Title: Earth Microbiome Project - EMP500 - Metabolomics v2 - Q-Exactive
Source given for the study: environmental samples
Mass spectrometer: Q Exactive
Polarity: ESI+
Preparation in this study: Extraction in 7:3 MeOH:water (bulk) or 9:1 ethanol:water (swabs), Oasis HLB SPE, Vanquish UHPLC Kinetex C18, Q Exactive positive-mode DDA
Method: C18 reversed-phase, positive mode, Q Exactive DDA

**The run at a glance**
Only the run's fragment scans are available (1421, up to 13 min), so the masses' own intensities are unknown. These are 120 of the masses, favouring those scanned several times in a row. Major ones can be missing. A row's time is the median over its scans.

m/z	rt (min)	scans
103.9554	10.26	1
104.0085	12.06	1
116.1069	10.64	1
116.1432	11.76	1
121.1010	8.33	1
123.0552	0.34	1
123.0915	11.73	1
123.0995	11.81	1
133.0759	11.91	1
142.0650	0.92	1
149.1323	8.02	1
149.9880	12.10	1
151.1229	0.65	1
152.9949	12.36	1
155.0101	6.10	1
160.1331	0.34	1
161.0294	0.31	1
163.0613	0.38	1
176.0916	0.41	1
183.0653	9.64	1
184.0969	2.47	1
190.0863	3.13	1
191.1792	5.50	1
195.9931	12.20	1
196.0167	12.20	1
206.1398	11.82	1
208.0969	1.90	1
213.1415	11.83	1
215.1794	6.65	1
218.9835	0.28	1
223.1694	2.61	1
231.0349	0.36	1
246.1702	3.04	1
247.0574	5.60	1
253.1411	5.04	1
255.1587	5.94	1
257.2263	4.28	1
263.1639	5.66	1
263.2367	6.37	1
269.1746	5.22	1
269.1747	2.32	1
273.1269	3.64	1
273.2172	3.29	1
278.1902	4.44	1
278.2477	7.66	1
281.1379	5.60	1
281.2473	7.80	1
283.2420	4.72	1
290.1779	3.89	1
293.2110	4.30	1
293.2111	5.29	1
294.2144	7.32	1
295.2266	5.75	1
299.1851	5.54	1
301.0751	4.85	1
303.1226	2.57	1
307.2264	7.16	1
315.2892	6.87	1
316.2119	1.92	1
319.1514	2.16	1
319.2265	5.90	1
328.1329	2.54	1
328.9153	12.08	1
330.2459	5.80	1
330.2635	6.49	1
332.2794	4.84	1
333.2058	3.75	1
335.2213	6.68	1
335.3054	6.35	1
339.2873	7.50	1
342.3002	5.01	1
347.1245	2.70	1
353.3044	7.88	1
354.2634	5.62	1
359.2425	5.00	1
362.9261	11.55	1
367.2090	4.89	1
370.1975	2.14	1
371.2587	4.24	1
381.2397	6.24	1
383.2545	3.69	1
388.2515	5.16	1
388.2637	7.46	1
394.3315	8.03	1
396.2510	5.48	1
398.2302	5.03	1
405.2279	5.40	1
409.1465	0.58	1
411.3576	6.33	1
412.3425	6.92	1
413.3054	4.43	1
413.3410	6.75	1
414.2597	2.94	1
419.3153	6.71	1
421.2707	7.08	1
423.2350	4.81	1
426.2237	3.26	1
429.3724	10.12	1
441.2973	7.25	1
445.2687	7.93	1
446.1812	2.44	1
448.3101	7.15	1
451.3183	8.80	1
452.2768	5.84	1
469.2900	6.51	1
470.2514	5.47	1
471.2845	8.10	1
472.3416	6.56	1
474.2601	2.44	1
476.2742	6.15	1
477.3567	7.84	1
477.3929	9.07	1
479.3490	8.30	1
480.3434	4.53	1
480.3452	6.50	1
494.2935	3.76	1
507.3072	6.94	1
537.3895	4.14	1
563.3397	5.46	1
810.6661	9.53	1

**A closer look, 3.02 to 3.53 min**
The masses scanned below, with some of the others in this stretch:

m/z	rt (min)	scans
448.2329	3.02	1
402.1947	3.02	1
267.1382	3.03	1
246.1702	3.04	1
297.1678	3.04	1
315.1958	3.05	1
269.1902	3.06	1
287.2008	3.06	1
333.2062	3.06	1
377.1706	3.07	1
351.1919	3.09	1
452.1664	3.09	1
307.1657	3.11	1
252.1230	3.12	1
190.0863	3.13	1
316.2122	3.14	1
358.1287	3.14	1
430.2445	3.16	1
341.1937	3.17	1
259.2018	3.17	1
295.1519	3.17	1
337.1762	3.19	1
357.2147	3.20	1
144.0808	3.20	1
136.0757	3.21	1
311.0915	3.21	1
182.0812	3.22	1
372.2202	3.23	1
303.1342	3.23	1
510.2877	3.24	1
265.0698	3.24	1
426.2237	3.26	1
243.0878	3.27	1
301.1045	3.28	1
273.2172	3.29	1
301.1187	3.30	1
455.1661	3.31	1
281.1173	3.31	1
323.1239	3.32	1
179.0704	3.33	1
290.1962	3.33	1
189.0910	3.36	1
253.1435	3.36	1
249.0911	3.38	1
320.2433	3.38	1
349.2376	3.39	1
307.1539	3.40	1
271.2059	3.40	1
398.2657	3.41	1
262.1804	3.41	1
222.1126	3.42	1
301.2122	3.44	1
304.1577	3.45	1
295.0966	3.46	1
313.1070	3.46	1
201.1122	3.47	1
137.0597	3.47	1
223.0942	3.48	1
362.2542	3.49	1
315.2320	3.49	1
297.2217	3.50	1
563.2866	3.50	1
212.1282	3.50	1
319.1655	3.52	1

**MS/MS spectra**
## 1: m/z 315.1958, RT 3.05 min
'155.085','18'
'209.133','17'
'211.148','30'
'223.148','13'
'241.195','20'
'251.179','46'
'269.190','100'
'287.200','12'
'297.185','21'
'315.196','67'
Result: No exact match. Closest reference: 7beta,18-Dihydroxykaurenolide, C=C1CC23CC1CCC2C1(C)CCCC2(CO)C(=O)OC(C21)C3O ([M+H]+ 333.2060), shifted by -18.0106 (-H2O). That gives C20H27O3+. The link is tentative.
Peaks:
  315.196 C20H27O3+ (precursor)
  297.185 C20H25O2+ (H2O lost)
  287.200 C19H27O2+ (CO lost)
  269.190 C19H25O+ (CH2O2 lost)
  251.179 C19H23+ (CH2O2 + H2O lost)
  241.195 C18H25+ (C2H2O3 lost)
  223.148 C17H19+ (C3H8O3 lost)
  211.148 C16H19+ (C4H8O3 lost)
  209.133 C16H17+ (C4H10O3 lost)
  155.085 C12H11+ (C8H16O3 lost)

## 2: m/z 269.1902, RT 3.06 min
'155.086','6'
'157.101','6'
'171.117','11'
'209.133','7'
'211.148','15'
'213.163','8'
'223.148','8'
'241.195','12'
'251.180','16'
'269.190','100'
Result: Composition C19H25O+; not identified further.
Peaks:
  269.190 C19H25O+ (precursor)
  251.180 C19H23+ (H2O lost)
  241.195 C18H25+ (CO lost)
  223.148 C17H19+ (C2H6O lost)
  213.163 C16H21+ (C3H4O lost)
  211.148 C16H19+ (C3H6O lost)
  209.133 C16H17+ (C3H8O lost)
  171.117 C13H15+ (C6H10O lost)
  157.101 C12H13+ (C7H12O lost)
  155.086 C12H11+ (C7H14O lost)

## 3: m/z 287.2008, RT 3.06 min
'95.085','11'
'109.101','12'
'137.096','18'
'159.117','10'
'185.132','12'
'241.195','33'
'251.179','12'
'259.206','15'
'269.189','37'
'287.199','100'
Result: Composition C19H27O2+; not identified further.
Peaks:
  287.199 C19H27O2+ (precursor)
  269.189 C19H25O+ (H2O lost)
  259.206 C18H27O+ (CO lost)
  251.179 C19H23+ (2 H2O lost)
  241.195 C18H25+ (CH2O2 lost)
  185.132 C14H17+ (C5H10O2 lost)
  159.117 C12H15+ (C7H12O2 lost)
  137.096 C9H13O+ (C10H14O lost)
  109.101 C8H13+ (C11H14O2 lost)
  95.085 C7H11+ (C12H16O2 lost)

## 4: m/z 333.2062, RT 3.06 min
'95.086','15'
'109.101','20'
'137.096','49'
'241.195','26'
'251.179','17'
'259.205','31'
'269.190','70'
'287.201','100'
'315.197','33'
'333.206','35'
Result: Composition C20H29O4+; not identified further.
Peaks:
  333.206 C20H29O4+ (precursor)
  287.201 C19H27O2+ (CH2O2 lost)
  269.190 C19H25O+ (CH2O2 + H2O lost)
  259.205 C18H27O+ (C2H2O3 lost)
  251.179 C19H23+
  241.195 C18H25+ (C2H4O4 lost)
  137.096 C9H13O+ (C11H16O3 lost)
  109.101 C8H13+
  95.086 C7H11+

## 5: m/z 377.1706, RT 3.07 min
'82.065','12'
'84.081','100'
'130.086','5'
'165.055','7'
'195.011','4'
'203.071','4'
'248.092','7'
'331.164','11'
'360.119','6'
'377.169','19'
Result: Best ion formula, uncertain: C19H25N2O6+. This ion alone may not settle the call.
Peaks:
  377.169 C19H25N2O6+ (precursor)
  331.164 C18H23N2O4+ (CH2O2 lost)
  248.092 C13H14NO4+ (C6H11NO2 lost)
  203.071 C12H11O3+ (C7H14N2O3 lost)
  165.055 C9H9O3+
  130.086 C6H12NO2+
  84.081 C5H10N+
  82.065 C5H8N+

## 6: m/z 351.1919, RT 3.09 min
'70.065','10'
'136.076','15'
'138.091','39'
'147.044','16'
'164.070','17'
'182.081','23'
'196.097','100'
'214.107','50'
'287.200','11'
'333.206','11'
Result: Best ion formula, uncertain: C18H27N2O5+. This scan alone may not settle the call.
Peaks:
  214.107 C10H16NO4+ (C8H11NO lost)
  196.097 C10H14NO3+ (C8H13NO2 lost)
  182.081 C9H12NO3+ (C9H15NO2 lost)
  164.070 C9H10NO2+ (C9H17NO3 lost)
  147.044 C9H7O2+
  138.091 C8H12NO+
  136.076 C8H10NO+
  70.065 C4H8N+
Ranked candidates for C18H26N2O5 [M+H]+:
  0.09 CC(C)CC(NC(C)C(=O)NC(Cc1ccccc1)C(=O)O)C(=O)O
  0.03 CC(C)CC(NC(C)C(=O)O)C(=O)NC(Cc1ccccc1)C(=O)O
  0.88 something else

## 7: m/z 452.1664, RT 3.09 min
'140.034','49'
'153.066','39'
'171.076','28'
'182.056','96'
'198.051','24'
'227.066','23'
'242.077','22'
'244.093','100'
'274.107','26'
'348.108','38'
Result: Tentative formulas, best first: C20H26N3O9+, score 0.73. Top candidate: [M+H]+ of C20H25N3O9. Under C20H26N3O9+: fragments: 348.108 C17H18NO7+, 274.107 C15H16NO4+, 244.093 C9H14N3O5+, 242.077 C9H12N3O5+, 227.066 C9H11N2O5+, 198.051 C7H8N3O4+, 182.056 C7H8N3O3+, 171.076 C7H11N2O3+, 153.066 C7H9N2O2+, 140.034 C6H6NO3+. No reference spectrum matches.

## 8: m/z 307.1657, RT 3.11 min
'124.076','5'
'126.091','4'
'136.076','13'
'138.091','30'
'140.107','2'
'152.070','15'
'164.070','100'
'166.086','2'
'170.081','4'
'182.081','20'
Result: Composition C16H23N2O4+; not identified further.
Peaks:
  182.081 C9H12NO3+ (C7H11NO lost)
  164.070 C9H10NO2+ (C7H13NO2 lost)
  152.070 C8H10NO2+ (C8H13NO2 lost)
  138.091 C8H12NO+ (C8H11NO3 lost)
  136.076 C8H10NO+ (C8H13NO3 lost)
  126.091 C7H12NO+ (C9H11NO3 lost)
  124.076 C7H10NO+ (C9H13NO3 lost)

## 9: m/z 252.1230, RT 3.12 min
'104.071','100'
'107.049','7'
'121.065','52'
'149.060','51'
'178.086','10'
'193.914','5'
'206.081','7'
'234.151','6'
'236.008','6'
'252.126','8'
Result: Likely formula C13H17NO4 ([M+H]+, ion C13H18NO4+). Likely class: Carboxylic acids and derivatives.
Peaks:
  206.081 C11H12NO3+ (C2H6O lost)
  178.086 C10H12NO2+ (C3H6O2 lost)
  149.060 C9H9O2+ (C4H9NO2 lost)
  121.065 C8H9O+ (C5H9NO3 lost)
  107.049 C7H7O+ (C6H11NO3 lost)
  104.071 C4H10NO2+ (C9H8O2 lost)
Ranked candidates for C13H17NO4 [M+H]+:
  0.45 ethyl 2-[3-(2-hydroxyphenyl)propanoylamino]acetate, CCOC(=O)CNC(=O)CCc1ccccc1O
  0.55 something else

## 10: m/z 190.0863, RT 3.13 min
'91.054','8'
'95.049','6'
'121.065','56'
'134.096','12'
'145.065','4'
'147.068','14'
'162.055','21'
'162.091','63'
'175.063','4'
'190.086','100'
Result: Composition C11H12NO2+; not identified further.
Peaks:
  190.086 C11H12NO2+ (precursor)
  162.091 C10H12NO+ (CO lost)
  162.055 C9H8NO2+ (C2H4 lost)
  147.068 C9H9NO+•
  145.065 C10H9O+ (CH3NO lost)
  134.096 C9H12N+ (C2O2 lost)
  121.065 C8H9O+ (C3H3NO lost)
  95.049 C6H7O+ (C5H5NO lost)
  91.054 C7H7+ (C4H5NO2 lost)

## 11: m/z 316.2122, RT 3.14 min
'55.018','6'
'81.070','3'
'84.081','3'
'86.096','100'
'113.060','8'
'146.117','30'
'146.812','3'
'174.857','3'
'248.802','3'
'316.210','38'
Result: Likely formula C16H29NO5 ([M+H]+, ion C16H30NO5+). This scan alone may not settle the call.
Peaks:
  316.210 C16H30NO5+ (precursor)
  146.117 C7H16NO2+ (C9H14O3 lost)
  113.060 C6H9O2+
  86.096 C5H12N+
  55.018 C3H3O+
Ranked candidates for C16H29NO5 [M+H]+:
  0.08 CC(C)CC(NC(=O)CCCCCCCCC(=O)O)C(=O)O (in silico)
  0.04 CCC(C)C(NC(=O)CCCCCCCCC(=O)O)C(=O)O (in silico)
  0.88 something else

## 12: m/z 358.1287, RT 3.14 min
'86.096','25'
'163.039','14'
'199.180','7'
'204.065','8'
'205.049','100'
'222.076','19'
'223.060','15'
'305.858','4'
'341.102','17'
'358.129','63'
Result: Best ion formula, uncertain: C19H20NO6+.
Peaks:
  358.129 C19H20NO6+ (precursor)
  341.102 C19H17O6+ (NH3 lost)
  223.060 C11H11O5+ (C8H9NO lost)
  222.076 C11H12NO4+ (C8H8O2 lost)
  205.049 C11H9O4+ (C8H11NO2 lost)
  204.065 C11H10NO3+ (C8H10O3 lost)
  163.039 C9H7O3+ (C10H13NO3 lost)
  86.096 C5H12N+

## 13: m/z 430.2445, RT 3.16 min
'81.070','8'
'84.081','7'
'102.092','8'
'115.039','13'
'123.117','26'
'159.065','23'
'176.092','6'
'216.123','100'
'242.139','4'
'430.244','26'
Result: Likely COC(=O)CCC(=O)OCCN1C(C)(C)CC(OC(=O)CCC(=O)OC)CC1(C)C (C21H35NO8, [M+H]+).
Peaks:
  430.244 C21H36NO8+ (precursor)
  242.139 C12H20NO4+ (C9H16O4 lost)
  216.123 C10H18NO4+
  176.092 C7H14NO4+
  159.065 C7H11O4+ (piece *CCOC(=O)CCC(=O)OC)
  123.117 C9H15+
  115.039 C5H7O3+ (piece *C(=O)CCC(=O)OC)
  102.092 C5H12NO+
  84.081 C5H10N+ tetrahydropyridinium (piperidine type)
  81.070 C6H9+
Ranked candidates for C21H35NO8 [M+H]+:
  0.77 COC(=O)CCC(=O)OCCN1C(C)(C)CC(OC(=O)CCC(=O)OC)CC1(C)C
  0.23 something else

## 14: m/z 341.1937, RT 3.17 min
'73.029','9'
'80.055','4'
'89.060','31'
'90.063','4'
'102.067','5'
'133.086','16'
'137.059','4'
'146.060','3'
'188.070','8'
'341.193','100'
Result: Best ion formula, uncertain: C16H30NaO6+. This scan alone may not settle the call.
Peaks:
  341.193 C16H30NaO6+ (precursor)
  137.059 C8H9O2+
  133.086 C6H13O3+
  89.060 C4H9O2+
  73.029 C3H5O2+

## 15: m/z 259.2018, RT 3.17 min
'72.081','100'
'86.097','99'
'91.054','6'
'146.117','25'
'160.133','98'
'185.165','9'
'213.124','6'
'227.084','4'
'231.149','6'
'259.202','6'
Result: Likely formula C13H26N2O3 ([M+H]+, ion C13H27N2O3+).
Peaks:
  259.202 C13H27N2O3+ (precursor)
  185.165 C10H21N2O+ (C3H6O2 lost)
  160.133 C8H18NO2+ (C5H9NO lost)
  146.117 C7H16NO2+ (C6H11NO lost)
  91.054 C7H7+
  86.097 C5H12N+ (C8H15NO3 lost)
  72.081 C4H10N+ (C9H17NO3 lost)
Ranked candidates for C13H26N2O3 [M+H]+:
  0.13 CCOC(=O)C(NC(=O)C(N)C(C)C)C(C)CC (in silico)
  0.87 something else

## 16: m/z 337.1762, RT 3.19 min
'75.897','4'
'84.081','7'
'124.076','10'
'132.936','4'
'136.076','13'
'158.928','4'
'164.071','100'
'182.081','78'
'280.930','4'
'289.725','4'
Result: Likely formula C17H24N2O5 ([M+H]+, ion C17H25N2O5+). This scan alone may not settle the call.
Peaks:
  182.081 C9H12NO3+ (C8H13NO2 lost)
  164.071 C9H10NO2+ (C8H15NO3 lost)
  136.076 C8H10NO+
  124.076 C7H10NO+
  84.081 C5H10N+

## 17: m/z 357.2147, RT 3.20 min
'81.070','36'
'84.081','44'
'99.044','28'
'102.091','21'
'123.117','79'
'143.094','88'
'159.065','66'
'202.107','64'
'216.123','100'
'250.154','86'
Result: By mass alone: 123.117 C9H15+, 102.091 C5H12NO+, 99.044 C5H7O2+, 84.081 C5H10N+, 81.070 C6H9+. Often a marker: 84.081 (lysine or pipecolate immonium); isomers are possible. Formula: undetermined. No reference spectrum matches.

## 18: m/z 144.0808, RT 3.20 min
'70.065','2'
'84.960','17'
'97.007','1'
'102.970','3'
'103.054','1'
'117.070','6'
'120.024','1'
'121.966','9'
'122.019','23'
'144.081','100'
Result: Composition C10H10N+; not identified further. This ion alone may not settle the call.

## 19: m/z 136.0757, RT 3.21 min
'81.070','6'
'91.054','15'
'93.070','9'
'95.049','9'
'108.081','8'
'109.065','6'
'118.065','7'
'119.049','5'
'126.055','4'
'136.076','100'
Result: Composition C8H10NO+; not identified further.
Peaks:
  136.076 C8H10NO+ (precursor)
  119.049 C8H7O+ (NH3 lost)
  118.065 C8H8N+ (H2O lost)
  109.065 C7H9O+ (HCN lost)
  108.081 C7H10N+ (CO lost)
  95.049 C6H7O+ (C2H3N lost)
  93.070 C7H9+ (HNCO lost)
  91.054 C7H7+ (CH3NO lost)
  81.070 C6H9+ (C2HNO lost)

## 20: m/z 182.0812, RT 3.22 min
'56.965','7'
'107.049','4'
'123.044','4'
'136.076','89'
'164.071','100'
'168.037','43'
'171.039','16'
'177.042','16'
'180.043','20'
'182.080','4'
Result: Likely formula C9H11NO3 ([M+H]+, ion C9H12NO3+).
Peaks:
  182.080 C9H12NO3+ (precursor)
  164.071 C9H10NO2+ (H2O lost)
  136.076 C8H10NO+ (CH2O2 lost)
  107.049 C7H7O+ (C2H5NO2 lost)
Ranked candidates for C9H11NO3 [M+H]+:
  0.13 Tyrosine, NC(Cc1ccc(O)cc1)C(=O)O
  0.87 something else

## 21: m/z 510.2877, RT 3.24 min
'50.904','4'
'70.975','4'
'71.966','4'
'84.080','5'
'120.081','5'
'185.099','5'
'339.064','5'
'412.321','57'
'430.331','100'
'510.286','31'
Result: Best ion formula, uncertain: C27H44NO6S+.
Peaks:
  510.286 C27H44NO6S+ (precursor)
  430.331 C27H44NO3+ (SO3 lost)
  412.321 C27H42NO2+ (H2O4S lost)
  185.099 C10H17OS+
  120.081 C8H10N+
  84.080 C5H10N+

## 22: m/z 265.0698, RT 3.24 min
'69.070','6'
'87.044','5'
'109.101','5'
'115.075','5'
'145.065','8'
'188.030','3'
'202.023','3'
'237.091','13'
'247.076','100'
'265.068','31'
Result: By mass alone: 109.101 C8H13+, 69.070 C5H9+. Formula: undetermined. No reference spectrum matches.

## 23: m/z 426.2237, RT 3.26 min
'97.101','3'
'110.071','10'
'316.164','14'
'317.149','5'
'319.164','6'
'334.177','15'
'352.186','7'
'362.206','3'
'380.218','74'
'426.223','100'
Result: Precursor loses CH2O2 to 380.218. Tentative formulas, best first: C20H32N3O7+, score 0.72. Top candidate: [M+H]+ of C20H31N3O7. Under C20H32N3O7+: peaks explained: 380.218 C19H30N3O5+, 352.186 C17H26N3O5+, 334.177 C17H24N3O4+, 319.164 C17H23N2O4+, 317.149 C17H21N2O4+, 110.071 C5H8N3+, 97.101 C7H13+. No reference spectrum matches.

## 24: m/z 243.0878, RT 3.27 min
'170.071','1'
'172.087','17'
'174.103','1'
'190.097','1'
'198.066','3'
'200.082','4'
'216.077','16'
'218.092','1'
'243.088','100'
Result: [M+H]+ of lumichrome (C12H10N4O2); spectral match. Cc1cc2nc3nc(O)nc(O)c3nc2cc1C.
Peaks:
  243.088 C12H11N4O2+ (precursor)
  216.077 C11H10N3O2+ (HCN lost)
  200.082 C11H10N3O+ (HNCO lost)
  198.066 C11H8N3O+ (CH3NO lost)
  172.087 C10H10N3+ (C2HNO2 lost)

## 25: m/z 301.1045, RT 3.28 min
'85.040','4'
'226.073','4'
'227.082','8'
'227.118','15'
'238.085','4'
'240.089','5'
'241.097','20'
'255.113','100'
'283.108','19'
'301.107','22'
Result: Composition C15H18NaO5+; not identified further. This ion alone may not settle the call. Much of the strong signal is not assigned to this ion.

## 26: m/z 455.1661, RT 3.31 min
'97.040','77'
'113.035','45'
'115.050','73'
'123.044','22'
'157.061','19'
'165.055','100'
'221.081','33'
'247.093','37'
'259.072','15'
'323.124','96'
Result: Precursor loses C5H8O4 to 323.124. Tentative formulas, best first: C20H27N2O10+, score 0.67; C21H23N6O6+, score 0.19. Top candidate: [M+H]+ of C20H26N2O10. Under C20H27N2O10+: assigned product ions: 323.124 C15H19N2O6+, 259.072 C13H11N2O4+, 247.093 C9H15N2O6+, 221.081 C12H13O4+, 165.055 C9H9O3+, 157.061 C6H9N2O3+, 123.044 C7H7O2+, 115.050 C4H7N2O2+, 113.035 C4H5N2O2+, 97.040 C4H5N2O+. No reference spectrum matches.

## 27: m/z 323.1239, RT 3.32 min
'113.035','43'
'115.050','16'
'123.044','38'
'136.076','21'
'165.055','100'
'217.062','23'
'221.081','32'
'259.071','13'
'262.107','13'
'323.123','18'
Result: Best ion formula, uncertain: C15H19N2O6+.
Peaks:
  323.123 C15H19N2O6+ (precursor)
  262.107 C14H16NO4+ (CH3NO2 lost)
  259.071 C13H11N2O4+
  221.081 C12H13O4+ (C3H6N2O2 lost)
  165.055 C9H9O3+ (C6H10N2O3 lost)
  136.076 C8H10NO+ (C7H9NO5 lost)
  123.044 C7H7O2+
  115.050 C4H7N2O2+
  113.035 C4H5N2O2+

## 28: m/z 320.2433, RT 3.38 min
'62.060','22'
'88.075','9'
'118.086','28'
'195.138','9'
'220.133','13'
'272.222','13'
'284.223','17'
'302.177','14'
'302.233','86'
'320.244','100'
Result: Likely formula C16H33NO5 ([M+H]+, ion C16H34NO5+).
Peaks:
  320.244 C16H34NO5+ (precursor)
  302.233 C16H32NO4+ (H2O lost)
  272.222 C15H30NO3+ (CH4O2 lost)
  118.086 C5H12NO2+
  88.075 C4H10NO+
  62.060 C2H8NO+

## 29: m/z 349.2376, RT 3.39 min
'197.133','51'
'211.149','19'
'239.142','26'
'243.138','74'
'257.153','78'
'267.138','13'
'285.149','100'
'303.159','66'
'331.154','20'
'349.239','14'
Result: Composition C21H33O4+; not identified further. This scan alone may not settle the call. Much of the strong signal is not assigned to this ion.

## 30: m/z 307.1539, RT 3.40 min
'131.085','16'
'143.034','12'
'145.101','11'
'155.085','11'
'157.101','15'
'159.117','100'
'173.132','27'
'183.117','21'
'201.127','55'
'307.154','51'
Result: Composition C17H23O5+; not identified further. Likely class: Prenol lipids.
Peaks:
  307.154 C17H23O5+ (precursor)
  201.127 C14H17O+ (C3H6O4 lost)
  183.117 C14H15+ (C3H8O5 lost)
  173.132 C13H17+ (C4H6O5 lost)
  159.117 C12H15+ (C5H8O5 lost)
  157.101 C12H13+ (C5H10O5 lost)
  155.085 C12H11+ (C5H12O5 lost)
  145.101 C11H13+ (C6H10O5 lost)
  143.034 C6H7O4+ (C11H16O lost)
  131.085 C10H11+ (C7H12O5 lost)

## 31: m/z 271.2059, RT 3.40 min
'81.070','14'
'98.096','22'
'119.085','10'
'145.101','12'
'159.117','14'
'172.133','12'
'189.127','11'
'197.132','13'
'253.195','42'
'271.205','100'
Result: Precursor loses H2O to 253.195. By mass alone: 159.117 C12H15+, 145.101 C11H13+, 119.085 C9H11+, 81.070 C6H9+. Formula: undetermined. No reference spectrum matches.

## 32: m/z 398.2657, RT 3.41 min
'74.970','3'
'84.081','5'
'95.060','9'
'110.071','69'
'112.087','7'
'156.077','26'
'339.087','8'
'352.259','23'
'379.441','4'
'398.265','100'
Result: Best ion formula, uncertain: C20H36N3O5+.
Peaks:
  398.265 C20H36N3O5+ (precursor)
  352.259 C19H34N3O3+ (CH2O2 lost)
  156.077 C6H10N3O2+
  112.087 C5H10N3+
  110.071 C5H8N3+
  95.060 C5H7N2+
  84.081 C5H10N+

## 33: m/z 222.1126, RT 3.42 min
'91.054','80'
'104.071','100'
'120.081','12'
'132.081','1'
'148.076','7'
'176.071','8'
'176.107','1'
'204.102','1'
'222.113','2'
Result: Likely ethyl 2-[(2-phenylacetyl)amino]acetate, CCOC(=O)CNC(=O)Cc1ccccc1 (C12H15NO3, [M+H]+). Likely class: Carboxylic acids and derivatives.
Peaks:
  222.113 C12H16NO3+ (precursor)
  176.071 C10H10NO2+ (C2H6O lost)
  148.076 C9H10NO+ (piece *CNC(=O)Cc1ccccc1)
  120.081 C8H10N+ (C4H6O3 lost)
  104.071 C4H10NO2+ (piece *NCC(=O)OCC)
  91.054 C7H7+ benzyl/tropylium
Ranked candidates for C12H15NO3 [M+H]+:
  0.72 ethyl 2-[(2-phenylacetyl)amino]acetate, CCOC(=O)CNC(=O)Cc1ccccc1
  0.28 something else

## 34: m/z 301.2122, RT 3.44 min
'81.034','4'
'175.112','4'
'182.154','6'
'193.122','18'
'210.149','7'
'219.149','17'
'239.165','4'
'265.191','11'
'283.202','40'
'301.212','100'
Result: Best ion formula, uncertain: C15H29N2O4+. This scan alone may not settle the call.
Peaks:
  301.212 C15H29N2O4+ (precursor)
  283.202 C15H27N2O3+ (H2O lost)
  265.191 C15H25N2O2+ (2 H2O lost)
  219.149 C13H19N2O+
  210.149 C12H20NO2+ (C3H9NO2 lost)
  193.122 C12H17O2+
  182.154 C11H20NO+ (C4H9NO3 lost)
  175.112 C12H15O+
  81.034 C5H5O+
Ranked candidates for C15H28N2O4 [M+H]+:
  0.12 6-amino-2-(9-oxononanoylamino)hexanoic acid, NCCCCC(NC(=O)CCCCCCCC=O)C(=O)O
  0.07 6-amino-2-(8-oxononanoylamino)hexanoic acid, CC(=O)CCCCCCC(=O)NC(CCCCN)C(=O)O
  0.81 something else

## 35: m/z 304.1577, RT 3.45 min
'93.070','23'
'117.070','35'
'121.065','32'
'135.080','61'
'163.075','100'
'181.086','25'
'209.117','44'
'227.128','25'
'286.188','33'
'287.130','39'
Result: Best ion formula, uncertain: C14H26NO4S+.
Peaks:
  227.128 C12H19O4+ (C2H7NS lost)
  209.117 C12H17O3+
  181.086 C10H13O3+
  163.075 C10H11O2+
  135.080 C9H11O+
  121.065 C8H9O+
  117.070 C9H9+
  93.070 C7H9+

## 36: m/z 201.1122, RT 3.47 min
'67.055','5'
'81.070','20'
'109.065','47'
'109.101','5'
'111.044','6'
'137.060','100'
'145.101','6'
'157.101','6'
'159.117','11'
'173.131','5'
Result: Likely formula C10H16O4 ([M+H]+, ion C10H17O4+).
Peaks:
  137.060 C8H9O2+
  111.044 C6H7O2+ (C4H10O2 lost)
  109.101 C8H13+ (C2H4O4 lost)
  109.065 C7H9O+ (C3H8O3 lost)
  81.070 C6H9+ (C4H8O4 lost)
  67.055 C5H7+ (C5H10O4 lost)

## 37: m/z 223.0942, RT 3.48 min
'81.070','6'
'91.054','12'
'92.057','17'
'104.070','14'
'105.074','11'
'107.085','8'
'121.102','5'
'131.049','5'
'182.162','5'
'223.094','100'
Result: Elutes with scan 36, and together they fit one molecule, C10H16O4, as [M+H]+ there and [M+Na]+ here. The ion is then C10H16NaO4+.

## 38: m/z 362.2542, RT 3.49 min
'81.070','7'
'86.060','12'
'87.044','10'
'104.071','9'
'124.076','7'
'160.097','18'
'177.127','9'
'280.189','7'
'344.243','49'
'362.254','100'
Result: Best ion formula, uncertain: C18H36NO6+. This scan alone may not settle the call.
Peaks:
  362.254 C18H36NO6+ (precursor)
  344.243 C18H34NO5+ (H2O lost)
  177.127 C12H17O+
  160.097 C7H14NO3+
  124.076 C7H10NO+
  104.071 C4H10NO2+
  87.044 C4H7O2+
  86.060 C4H8NO+
  81.070 C6H9+

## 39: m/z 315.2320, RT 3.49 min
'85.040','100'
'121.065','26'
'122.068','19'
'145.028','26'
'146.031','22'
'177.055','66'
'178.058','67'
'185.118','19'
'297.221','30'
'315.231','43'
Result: Composition C21H31O2+; not identified further. This scan alone may not settle the call. Much of the strong signal is not assigned to this ion.

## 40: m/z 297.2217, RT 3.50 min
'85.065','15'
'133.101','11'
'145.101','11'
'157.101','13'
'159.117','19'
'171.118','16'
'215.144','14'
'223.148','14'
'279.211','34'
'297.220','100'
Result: Precursor loses H2O to 279.211. By mass alone: 159.117 C12H15+, 157.101 C12H13+, 145.101 C11H13+, 133.101 C10H13+, 85.065 C5H9O+. Formula: undetermined. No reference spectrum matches.

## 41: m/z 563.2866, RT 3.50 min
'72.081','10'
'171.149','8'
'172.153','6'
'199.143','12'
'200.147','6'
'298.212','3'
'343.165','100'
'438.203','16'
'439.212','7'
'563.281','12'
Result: By mass alone: 171.149 C9H19N2O+, 72.081 C4H10N+. Formula: undetermined. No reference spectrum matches.

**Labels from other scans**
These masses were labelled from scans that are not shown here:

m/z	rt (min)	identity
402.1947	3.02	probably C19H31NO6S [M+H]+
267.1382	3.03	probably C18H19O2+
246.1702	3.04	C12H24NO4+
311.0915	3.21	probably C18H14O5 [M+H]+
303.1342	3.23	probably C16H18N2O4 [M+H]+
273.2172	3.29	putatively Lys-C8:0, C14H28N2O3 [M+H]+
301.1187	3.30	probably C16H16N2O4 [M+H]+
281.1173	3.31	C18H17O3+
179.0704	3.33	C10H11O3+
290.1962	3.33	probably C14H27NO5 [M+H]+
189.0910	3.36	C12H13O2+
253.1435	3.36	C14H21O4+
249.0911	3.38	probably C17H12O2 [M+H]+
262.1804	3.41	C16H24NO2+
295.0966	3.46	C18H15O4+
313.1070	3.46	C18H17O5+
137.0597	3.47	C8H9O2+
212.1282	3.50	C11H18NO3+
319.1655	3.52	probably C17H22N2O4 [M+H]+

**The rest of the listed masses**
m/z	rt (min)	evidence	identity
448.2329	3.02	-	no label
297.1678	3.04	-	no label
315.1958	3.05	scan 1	C20H27O3+
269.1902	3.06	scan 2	C19H25O+
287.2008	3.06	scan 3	C19H27O2+
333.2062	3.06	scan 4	C20H29O4+
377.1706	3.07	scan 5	tentatively C19H25N2O6+
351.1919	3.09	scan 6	tentatively C18H27N2O5+
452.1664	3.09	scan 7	no label
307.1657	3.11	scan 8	C16H23N2O4+
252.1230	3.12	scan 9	probably C13H17NO4 [M+H]+
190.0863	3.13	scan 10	C11H12NO2+
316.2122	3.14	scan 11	probably C16H29NO5 [M+H]+
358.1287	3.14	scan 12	tentatively C19H20NO6+
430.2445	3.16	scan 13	likely COC(=O)CCC(=O)OCCN1C(C)(C)CC(OC(=O)CCC(=O)OC)CC1(C)C, C21H35NO8 [M+H]+, usually a lab contaminant
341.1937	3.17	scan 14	tentatively C16H30NaO6+
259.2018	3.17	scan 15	probably C13H26N2O3 [M+H]+
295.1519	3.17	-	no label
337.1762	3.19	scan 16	probably C17H24N2O5 [M+H]+
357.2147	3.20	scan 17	no label
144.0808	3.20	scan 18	probably C10H10N+
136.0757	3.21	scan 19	C8H10NO+
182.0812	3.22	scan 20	probably C9H11NO3 [M+H]+
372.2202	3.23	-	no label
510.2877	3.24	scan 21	tentatively C27H44NO6S+
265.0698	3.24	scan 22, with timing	probably [M+Na]+ of the molecule that gives 243.0878 (putatively lumichrome)
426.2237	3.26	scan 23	no label
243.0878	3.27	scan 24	putatively lumichrome, C12H10N4O2 [M+H]+
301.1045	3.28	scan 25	probably C15H18NaO5+ (the spectrum may be mixed)
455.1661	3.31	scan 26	no label
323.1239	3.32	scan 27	tentatively C15H19N2O6+
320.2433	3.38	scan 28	probably C16H33NO5 [M+H]+
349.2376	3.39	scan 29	probably C21H33O4+ (the spectrum may be mixed)
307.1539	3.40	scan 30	C17H23O5+
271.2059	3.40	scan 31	no label
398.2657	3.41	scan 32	tentatively C20H36N3O5+
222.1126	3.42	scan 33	likely ethyl 2-[(2-phenylacetyl)amino]acetate, C12H15NO3 [M+H]+
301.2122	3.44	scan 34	tentatively C15H29N2O4+
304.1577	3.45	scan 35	tentatively C14H26NO4S+
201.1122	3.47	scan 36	probably C10H16O4 [M+H]+
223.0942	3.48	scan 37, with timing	probably [M+Na]+ of the molecule that gives 201.1122 (C10H16O4)
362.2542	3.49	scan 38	tentatively C18H36NO6+
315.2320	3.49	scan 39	probably C21H31O2+ (the spectrum may be mixed)
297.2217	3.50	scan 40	no label
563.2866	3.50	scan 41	no label

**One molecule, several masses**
- At 3.27 min, 2 masses probably come from one molecule, putatively lumichrome (C12H10N4O2): 243.0878 [M+H]+ and 265.0698 [M+Na]+.
- At 3.47 min, 2 masses probably come from one molecule, C10H16O4: 201.1122 [M+H]+ and 223.0942 [M+Na]+.